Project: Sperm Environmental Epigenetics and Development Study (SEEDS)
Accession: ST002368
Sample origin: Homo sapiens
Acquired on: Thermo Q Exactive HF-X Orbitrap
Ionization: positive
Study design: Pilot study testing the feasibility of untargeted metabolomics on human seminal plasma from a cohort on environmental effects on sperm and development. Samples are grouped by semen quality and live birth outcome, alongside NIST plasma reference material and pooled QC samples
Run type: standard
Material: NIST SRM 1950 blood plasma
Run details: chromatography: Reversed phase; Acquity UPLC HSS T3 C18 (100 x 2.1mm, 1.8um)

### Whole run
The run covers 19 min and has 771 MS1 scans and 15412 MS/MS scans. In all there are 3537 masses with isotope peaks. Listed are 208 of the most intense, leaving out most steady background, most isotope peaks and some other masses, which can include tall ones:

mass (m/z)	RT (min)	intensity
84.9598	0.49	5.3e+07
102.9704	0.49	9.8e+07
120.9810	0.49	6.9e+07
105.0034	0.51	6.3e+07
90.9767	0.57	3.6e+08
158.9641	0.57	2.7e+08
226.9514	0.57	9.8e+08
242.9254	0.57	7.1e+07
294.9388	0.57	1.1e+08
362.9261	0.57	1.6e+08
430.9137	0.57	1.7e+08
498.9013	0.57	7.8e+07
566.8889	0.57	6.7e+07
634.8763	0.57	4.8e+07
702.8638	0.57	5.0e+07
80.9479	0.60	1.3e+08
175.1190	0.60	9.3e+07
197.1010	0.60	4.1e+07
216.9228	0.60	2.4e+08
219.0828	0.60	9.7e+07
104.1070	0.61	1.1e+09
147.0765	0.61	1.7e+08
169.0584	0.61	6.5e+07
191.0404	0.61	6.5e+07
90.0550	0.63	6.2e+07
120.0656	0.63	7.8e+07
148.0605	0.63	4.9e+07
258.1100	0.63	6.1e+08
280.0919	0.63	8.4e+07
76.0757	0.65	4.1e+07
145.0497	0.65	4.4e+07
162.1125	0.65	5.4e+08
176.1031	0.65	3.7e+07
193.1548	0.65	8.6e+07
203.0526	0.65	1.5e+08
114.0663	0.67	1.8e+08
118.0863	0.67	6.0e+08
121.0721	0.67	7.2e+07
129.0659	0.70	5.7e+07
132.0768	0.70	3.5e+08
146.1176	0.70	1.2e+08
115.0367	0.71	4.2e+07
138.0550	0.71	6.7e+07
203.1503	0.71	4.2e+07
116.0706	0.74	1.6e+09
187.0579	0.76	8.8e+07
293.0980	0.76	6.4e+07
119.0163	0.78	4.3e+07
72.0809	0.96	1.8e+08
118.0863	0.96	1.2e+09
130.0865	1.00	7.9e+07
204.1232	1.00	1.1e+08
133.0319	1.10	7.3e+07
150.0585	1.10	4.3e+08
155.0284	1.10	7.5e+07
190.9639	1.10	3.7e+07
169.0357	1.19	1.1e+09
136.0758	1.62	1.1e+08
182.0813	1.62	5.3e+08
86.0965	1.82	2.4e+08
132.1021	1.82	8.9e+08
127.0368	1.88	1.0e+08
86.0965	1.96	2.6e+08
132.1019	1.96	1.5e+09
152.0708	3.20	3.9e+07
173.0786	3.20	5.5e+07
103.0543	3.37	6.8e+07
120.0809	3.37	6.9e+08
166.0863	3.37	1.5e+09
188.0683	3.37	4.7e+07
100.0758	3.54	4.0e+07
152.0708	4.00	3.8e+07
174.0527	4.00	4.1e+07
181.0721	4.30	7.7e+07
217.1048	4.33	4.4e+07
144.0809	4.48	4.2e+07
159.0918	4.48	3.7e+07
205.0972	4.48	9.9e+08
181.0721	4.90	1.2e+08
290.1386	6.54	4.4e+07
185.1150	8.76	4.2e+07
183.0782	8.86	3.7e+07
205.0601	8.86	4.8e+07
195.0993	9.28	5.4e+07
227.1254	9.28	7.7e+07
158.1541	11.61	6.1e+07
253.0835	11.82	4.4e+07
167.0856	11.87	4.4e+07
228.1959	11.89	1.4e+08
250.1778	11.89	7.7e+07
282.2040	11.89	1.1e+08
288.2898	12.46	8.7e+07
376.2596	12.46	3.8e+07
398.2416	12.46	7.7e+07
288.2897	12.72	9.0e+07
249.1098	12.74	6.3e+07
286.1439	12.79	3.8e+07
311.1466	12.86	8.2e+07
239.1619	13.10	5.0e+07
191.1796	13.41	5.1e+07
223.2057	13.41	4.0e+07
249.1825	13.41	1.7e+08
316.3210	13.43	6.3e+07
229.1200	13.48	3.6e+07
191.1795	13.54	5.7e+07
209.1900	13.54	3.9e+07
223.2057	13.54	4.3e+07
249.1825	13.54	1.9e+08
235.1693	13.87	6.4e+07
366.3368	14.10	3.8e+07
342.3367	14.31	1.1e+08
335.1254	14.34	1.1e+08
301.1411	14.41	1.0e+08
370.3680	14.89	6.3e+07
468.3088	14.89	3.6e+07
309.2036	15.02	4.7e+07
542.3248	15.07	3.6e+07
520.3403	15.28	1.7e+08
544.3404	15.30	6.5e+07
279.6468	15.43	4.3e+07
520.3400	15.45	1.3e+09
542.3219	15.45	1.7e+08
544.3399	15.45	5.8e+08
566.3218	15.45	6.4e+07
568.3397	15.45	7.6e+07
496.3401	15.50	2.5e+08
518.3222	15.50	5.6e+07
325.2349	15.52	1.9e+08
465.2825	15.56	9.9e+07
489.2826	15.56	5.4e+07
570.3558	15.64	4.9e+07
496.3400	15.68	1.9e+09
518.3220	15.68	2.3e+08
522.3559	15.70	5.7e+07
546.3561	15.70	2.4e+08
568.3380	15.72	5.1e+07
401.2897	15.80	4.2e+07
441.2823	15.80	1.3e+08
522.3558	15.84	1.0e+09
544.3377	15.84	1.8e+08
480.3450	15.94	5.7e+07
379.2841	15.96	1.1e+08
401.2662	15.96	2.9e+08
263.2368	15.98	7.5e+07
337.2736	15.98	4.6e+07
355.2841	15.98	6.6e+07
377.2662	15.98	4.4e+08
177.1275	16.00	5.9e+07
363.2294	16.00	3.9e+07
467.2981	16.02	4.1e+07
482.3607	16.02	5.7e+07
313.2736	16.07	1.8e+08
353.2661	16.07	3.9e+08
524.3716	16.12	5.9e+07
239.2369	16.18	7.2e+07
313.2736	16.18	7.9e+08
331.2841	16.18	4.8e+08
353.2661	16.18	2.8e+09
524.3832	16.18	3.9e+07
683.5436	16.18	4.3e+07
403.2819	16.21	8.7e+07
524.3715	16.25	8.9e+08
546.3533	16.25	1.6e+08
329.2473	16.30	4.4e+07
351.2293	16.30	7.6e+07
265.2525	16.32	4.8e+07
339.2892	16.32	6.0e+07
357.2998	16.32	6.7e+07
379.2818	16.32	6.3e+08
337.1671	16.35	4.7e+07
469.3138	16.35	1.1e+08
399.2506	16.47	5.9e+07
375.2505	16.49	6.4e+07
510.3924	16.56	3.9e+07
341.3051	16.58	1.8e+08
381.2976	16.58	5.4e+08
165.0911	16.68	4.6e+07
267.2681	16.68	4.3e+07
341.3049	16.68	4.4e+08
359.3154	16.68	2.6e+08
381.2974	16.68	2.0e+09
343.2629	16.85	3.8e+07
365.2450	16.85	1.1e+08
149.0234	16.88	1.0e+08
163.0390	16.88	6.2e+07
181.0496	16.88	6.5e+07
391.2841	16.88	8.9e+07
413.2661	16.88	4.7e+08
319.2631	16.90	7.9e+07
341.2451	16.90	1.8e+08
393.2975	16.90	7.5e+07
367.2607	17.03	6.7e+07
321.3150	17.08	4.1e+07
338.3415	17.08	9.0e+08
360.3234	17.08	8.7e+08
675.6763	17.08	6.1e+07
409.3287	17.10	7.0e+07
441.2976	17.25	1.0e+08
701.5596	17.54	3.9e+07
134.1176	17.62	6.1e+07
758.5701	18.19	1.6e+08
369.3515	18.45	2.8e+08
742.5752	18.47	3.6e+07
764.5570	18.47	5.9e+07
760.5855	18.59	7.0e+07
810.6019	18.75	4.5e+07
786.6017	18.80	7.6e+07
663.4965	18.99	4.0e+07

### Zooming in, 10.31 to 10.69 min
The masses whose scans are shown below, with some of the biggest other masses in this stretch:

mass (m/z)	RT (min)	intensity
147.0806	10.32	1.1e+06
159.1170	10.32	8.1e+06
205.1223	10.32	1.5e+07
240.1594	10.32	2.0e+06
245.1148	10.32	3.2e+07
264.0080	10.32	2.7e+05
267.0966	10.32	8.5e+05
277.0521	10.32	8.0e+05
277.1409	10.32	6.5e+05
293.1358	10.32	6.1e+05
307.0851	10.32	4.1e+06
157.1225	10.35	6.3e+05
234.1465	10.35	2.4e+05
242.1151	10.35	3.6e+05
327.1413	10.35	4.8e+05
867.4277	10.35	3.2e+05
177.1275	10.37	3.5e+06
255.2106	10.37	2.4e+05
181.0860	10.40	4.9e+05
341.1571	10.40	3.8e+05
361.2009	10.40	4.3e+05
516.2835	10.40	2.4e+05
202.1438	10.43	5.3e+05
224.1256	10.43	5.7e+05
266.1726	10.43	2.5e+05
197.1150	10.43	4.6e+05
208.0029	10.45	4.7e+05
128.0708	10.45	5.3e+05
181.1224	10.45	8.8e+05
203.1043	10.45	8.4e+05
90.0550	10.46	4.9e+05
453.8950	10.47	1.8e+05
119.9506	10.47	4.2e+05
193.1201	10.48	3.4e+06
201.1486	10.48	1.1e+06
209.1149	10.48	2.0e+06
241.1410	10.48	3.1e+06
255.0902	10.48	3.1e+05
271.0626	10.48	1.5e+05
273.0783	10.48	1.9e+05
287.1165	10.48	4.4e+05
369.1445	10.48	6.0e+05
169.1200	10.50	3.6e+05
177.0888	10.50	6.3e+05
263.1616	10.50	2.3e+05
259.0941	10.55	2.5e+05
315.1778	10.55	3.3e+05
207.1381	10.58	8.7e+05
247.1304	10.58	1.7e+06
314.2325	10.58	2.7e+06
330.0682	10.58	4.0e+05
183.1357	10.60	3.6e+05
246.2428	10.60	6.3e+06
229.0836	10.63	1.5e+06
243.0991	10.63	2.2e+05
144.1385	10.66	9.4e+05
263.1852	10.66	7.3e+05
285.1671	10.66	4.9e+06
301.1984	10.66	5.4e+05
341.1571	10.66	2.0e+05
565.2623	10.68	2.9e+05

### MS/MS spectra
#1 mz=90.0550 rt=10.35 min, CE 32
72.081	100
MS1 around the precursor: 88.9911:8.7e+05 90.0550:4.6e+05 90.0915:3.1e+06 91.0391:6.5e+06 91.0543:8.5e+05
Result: Best ion formula, uncertain: C3H8NO2+. Much of the strong signal is not assigned to this ion. The spectrum may be mixed.

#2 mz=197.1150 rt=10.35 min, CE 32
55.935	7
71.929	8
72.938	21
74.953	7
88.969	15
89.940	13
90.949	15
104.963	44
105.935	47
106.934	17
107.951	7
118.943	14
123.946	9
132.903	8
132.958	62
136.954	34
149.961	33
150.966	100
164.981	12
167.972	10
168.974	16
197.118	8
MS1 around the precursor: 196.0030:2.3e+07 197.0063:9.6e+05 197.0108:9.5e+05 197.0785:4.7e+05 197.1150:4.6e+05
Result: Reads as inorganic or metal-containing ion. The spectrum may be mixed.

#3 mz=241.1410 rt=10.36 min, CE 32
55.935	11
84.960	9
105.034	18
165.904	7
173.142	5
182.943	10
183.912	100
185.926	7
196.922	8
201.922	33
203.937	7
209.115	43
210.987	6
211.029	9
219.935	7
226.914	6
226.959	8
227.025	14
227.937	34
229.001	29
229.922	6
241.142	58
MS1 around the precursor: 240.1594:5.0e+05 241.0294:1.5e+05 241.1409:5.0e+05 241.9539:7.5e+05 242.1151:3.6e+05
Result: Best ion formula, uncertain: C17H19O+. The selected precursor is its M+2 isotope peak. The spectrum may be mixed.

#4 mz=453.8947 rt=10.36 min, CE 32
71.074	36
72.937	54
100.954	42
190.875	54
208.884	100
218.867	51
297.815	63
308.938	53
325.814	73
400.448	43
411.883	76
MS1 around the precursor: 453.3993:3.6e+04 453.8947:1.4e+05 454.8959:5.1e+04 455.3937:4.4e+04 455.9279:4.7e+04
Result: Reads as inorganic or metal-containing ion.

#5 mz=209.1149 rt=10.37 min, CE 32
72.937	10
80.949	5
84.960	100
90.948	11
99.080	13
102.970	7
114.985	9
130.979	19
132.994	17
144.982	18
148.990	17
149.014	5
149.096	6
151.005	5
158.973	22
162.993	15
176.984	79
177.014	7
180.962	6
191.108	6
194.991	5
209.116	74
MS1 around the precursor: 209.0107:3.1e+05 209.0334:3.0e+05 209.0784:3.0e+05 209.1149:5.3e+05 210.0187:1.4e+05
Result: Composition C10H18NaO3+; not identified further. Another ion of the same compound would help confirm this. Much of the strong signal is not assigned to this ion. The spectrum may be mixed.

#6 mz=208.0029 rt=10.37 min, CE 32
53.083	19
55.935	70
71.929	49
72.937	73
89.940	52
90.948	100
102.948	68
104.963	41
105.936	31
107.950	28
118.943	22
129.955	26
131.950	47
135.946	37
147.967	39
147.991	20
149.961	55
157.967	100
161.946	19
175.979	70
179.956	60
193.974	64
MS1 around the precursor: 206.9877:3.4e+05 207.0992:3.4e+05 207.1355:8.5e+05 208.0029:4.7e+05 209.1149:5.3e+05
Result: Reads as inorganic or metal-containing ion. The spectrum may be mixed.

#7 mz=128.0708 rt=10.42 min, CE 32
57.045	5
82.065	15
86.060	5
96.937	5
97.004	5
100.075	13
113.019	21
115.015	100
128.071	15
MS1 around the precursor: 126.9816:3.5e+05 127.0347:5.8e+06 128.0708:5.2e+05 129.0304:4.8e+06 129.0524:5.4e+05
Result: Composition C6H10NO2+; not identified further. A better scan would help confirm this. Much of the strong signal is not assigned to this ion. The spectrum may be mixed.

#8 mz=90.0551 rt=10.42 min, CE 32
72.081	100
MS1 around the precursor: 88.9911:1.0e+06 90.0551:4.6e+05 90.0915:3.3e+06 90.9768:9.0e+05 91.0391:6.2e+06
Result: Best ion formula, uncertain: C3H8NO2+. Much of the strong signal is not assigned to this ion. The spectrum may be mixed.

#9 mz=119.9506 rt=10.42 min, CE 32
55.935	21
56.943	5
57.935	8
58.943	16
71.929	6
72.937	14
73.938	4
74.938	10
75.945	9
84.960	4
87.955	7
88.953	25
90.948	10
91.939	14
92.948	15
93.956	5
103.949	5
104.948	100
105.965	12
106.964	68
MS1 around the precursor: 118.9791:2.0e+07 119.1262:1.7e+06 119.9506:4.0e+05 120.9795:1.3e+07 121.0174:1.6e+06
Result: Reads as inorganic or metal-containing ion. The spectrum may be mixed.

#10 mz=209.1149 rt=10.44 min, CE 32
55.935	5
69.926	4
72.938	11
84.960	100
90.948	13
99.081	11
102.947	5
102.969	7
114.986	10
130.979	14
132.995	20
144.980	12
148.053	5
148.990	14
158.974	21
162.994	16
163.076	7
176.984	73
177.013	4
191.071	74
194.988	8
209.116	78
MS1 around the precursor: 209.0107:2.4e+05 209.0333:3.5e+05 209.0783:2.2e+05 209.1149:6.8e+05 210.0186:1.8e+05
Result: Composition C10H18NaO3+; not identified further. Another ion of the same compound would help confirm this. Much of the strong signal is not assigned to this ion. The spectrum may be mixed.

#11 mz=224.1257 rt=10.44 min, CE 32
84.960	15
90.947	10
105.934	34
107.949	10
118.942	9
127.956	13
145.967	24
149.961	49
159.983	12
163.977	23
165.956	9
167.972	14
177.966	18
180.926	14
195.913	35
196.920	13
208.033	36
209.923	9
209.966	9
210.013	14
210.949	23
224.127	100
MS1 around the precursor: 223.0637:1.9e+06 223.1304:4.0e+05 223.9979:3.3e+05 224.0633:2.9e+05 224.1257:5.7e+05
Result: Composition C10H19NNaO3+; not identified further. Another ion of the same compound would help confirm this. Much of the strong signal is not assigned to this ion. The spectrum may be mixed.

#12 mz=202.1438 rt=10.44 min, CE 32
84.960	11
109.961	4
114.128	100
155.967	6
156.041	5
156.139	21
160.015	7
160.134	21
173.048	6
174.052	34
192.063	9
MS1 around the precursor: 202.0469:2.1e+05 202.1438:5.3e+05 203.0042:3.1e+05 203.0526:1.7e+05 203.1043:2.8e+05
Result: Best ion formula, uncertain: C10H20NO3+. This spectrum alone may not be enough to confirm it.
Possible structures for C10H19NO3 [M+H]+ (probability): N-Acetylaminooctanoic acid, CCCCCCC(NC(C)=O)C(=O)O (52%); none of these (48%)

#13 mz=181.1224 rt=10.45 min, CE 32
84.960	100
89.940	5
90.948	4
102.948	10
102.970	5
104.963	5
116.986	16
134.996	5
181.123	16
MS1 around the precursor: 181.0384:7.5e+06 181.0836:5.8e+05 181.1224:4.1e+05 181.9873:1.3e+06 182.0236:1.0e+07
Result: Best ion formula, uncertain: C11H17O2+. This spectrum alone may not be enough to confirm it. Much of the strong signal is not assigned to this ion. The spectrum may be mixed.

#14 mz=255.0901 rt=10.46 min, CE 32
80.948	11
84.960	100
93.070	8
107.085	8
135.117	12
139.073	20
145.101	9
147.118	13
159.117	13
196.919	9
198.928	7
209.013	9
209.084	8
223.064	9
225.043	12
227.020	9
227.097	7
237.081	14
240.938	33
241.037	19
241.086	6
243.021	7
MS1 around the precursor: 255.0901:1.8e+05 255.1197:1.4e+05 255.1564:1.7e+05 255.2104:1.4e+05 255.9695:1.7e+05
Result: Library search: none. No formula scored well. Low-mass fragments fit 135.117 C10H15+, 93.070 C7H9+. The spectrum may be mixed.

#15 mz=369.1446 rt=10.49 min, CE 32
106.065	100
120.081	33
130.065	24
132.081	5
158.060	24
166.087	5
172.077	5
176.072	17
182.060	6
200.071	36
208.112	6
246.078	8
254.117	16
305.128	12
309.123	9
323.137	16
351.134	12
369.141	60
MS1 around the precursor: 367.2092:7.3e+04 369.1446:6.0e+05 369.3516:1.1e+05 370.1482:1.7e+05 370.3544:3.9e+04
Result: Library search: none. No formula scored well. Neutral losses: H2O to 351.134, CH2O2 + H2O to 305.128. Low-mass fragments fit 130.065 C9H8N+, 120.081 C8H10N+, 106.065 C7H8N+. Often a marker: 130.065 (indole methylene), 120.081 (phenylalanine immonium); isomers are possible.

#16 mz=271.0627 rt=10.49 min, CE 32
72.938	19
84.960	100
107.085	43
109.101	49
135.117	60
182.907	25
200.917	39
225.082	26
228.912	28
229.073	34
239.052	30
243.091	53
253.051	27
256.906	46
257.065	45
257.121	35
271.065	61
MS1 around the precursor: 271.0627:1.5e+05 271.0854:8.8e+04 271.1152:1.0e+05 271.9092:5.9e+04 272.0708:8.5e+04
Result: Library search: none. No formula scored well. Low-mass fragments fit 135.117 C10H15+, 109.101 C8H13+. The spectrum may be mixed.

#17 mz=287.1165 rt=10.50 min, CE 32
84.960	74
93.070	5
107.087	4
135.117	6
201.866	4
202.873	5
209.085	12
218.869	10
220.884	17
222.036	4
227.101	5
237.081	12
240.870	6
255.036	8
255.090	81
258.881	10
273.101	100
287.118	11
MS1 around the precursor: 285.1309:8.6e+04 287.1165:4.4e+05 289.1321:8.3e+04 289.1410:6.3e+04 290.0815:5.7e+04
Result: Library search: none. No formula scored well. Neutral losses: CH4O to 255.090. Low-mass fragments fit 135.117 C10H15+.

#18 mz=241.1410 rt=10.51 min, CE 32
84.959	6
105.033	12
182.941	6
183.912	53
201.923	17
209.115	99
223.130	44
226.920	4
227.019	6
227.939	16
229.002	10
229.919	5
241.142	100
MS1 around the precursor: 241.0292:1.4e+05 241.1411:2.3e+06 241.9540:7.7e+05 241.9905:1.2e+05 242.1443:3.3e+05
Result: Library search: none. No formula scored well. Neutral losses: H2O to 223.130, CH4O to 209.115.

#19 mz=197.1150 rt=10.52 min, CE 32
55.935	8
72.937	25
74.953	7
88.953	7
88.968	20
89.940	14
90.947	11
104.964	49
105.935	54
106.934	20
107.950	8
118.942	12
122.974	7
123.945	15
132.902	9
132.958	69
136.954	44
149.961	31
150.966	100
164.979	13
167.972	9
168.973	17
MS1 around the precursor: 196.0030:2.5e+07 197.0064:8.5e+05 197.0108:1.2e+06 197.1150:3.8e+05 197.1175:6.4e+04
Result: Reads as inorganic or metal-containing ion. The spectrum may be mixed.

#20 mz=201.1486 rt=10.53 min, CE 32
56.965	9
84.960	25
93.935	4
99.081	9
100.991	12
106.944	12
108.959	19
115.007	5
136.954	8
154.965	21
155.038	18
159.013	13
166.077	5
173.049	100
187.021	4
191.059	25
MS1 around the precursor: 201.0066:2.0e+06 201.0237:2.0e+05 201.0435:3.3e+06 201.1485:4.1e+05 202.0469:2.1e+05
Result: Best ion formula, uncertain: C11H21O3+. This spectrum alone may not be enough to confirm it. Much of the strong signal is not assigned to this ion. The spectrum may be mixed.

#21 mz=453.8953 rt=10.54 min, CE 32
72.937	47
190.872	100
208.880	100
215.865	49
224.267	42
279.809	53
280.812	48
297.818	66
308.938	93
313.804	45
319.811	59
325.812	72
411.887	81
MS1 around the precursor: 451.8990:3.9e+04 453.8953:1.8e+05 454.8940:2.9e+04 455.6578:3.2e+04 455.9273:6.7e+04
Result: Reads as inorganic or metal-containing ion.

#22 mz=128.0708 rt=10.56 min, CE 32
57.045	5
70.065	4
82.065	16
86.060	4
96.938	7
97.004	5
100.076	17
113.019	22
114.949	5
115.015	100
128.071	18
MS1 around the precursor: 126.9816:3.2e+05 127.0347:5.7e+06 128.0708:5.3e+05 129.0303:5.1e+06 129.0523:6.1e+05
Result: Composition C6H10NO2+; not identified further. A better scan would help confirm this. Much of the strong signal is not assigned to this ion. The spectrum may be mixed.

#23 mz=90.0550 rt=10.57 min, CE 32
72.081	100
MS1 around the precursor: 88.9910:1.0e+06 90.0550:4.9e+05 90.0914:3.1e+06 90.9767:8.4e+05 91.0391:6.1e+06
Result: Best ion formula, uncertain: C3H8NO2+. Possibly formed in the source. Much of the strong signal is not assigned to this ion. The spectrum may be mixed.

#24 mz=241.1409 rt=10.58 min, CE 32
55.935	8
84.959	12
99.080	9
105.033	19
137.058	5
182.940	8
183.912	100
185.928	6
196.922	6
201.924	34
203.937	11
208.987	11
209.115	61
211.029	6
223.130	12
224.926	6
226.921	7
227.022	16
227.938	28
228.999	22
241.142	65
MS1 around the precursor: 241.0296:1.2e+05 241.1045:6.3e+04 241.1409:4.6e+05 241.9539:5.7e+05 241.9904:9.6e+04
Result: Best ion formula, uncertain: C17H19O+. The selected precursor is its M+2 isotope peak.

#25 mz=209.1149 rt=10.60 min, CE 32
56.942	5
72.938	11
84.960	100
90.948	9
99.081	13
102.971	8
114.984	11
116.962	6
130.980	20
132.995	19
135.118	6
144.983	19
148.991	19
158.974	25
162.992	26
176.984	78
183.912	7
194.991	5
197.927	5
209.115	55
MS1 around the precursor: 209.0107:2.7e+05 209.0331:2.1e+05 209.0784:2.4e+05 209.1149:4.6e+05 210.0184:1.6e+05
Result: Composition C10H18NaO3+; not identified further. Another ion of the same compound would help confirm this. Much of the strong signal is not assigned to this ion. The spectrum may be mixed.

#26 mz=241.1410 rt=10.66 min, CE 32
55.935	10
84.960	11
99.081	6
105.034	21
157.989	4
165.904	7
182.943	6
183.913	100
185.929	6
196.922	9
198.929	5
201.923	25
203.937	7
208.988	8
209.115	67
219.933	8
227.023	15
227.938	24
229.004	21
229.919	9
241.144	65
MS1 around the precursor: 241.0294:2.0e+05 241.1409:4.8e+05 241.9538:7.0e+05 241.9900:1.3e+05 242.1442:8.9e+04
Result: Best ion formula, uncertain: C17H19O+. The selected precursor is its M+2 isotope peak.

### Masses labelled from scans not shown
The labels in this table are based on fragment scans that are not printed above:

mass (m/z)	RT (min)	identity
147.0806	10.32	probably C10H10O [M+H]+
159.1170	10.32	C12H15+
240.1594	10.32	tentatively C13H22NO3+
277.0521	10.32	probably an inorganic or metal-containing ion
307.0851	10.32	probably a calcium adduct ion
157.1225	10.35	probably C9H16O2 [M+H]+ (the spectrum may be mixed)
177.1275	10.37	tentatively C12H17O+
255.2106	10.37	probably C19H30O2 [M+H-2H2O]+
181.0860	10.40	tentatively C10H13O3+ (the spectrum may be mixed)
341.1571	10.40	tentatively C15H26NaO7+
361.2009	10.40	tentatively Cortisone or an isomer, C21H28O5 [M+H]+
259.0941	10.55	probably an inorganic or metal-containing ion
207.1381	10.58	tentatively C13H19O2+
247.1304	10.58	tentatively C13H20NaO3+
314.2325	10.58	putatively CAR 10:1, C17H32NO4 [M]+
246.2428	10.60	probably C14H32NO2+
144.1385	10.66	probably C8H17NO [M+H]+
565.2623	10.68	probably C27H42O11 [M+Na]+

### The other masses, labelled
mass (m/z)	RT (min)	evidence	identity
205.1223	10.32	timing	probably [M+H-H2O]+ of the molecule that gives 240.1594 (tentatively C13H18O3)
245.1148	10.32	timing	probably [M+Na]+ of the molecule that gives 240.1594 (tentatively C13H18O3)
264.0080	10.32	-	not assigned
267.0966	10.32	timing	probably [M+2Na-H]+ of the molecule that gives 240.1594 (tentatively C13H18O3)
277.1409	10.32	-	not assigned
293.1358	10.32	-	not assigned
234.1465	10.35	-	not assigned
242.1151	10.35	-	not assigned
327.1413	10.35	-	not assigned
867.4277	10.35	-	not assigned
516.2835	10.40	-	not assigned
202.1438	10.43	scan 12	tentatively C10H20NO3+
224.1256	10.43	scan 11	probably C10H19NNaO3+ (the spectrum may be mixed)
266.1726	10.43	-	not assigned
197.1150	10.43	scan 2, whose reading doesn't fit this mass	not assigned
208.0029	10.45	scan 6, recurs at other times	probably an inorganic or metal-containing ion (perhaps background, or a peak's tail)
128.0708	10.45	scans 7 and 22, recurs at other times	probably C6H10NO2+ (the spectrum may be mixed) (perhaps background, or a peak's tail)
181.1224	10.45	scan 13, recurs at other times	tentatively C11H17O2+ (the spectrum may be mixed) (perhaps background, or a peak's tail)
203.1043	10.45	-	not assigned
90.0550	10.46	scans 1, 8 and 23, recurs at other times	tentatively C3H8NO2+ (the spectrum may be mixed) (perhaps background, or a peak's tail)
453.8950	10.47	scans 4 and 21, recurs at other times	probably an inorganic or metal-containing ion (perhaps background, or a peak's tail)
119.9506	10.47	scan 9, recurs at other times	probably an inorganic or metal-containing ion (perhaps background, or a peak's tail)
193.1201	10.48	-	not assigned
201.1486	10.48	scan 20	tentatively C11H21O3+ (the spectrum may be mixed)
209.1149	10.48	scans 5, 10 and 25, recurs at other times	probably C10H18NaO3+ (the spectrum may be mixed) (perhaps background, or a peak's tail)
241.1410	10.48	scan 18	not assigned
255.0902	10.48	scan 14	not assigned
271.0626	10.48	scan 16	not assigned
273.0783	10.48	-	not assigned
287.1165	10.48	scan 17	not assigned
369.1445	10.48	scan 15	not assigned
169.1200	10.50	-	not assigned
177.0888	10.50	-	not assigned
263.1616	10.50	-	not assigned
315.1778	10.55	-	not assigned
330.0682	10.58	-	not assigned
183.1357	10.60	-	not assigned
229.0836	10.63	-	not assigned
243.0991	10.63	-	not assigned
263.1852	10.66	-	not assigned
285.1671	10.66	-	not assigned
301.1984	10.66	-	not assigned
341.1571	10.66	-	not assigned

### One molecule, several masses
- At 10.32 min, 4 masses probably come from one molecule, C13H18O3: 240.1594 [M+NH4]+, 245.1148 [M+Na]+, 205.1223 [M+H-H2O]+ and 267.0966 [M+2Na-H]+.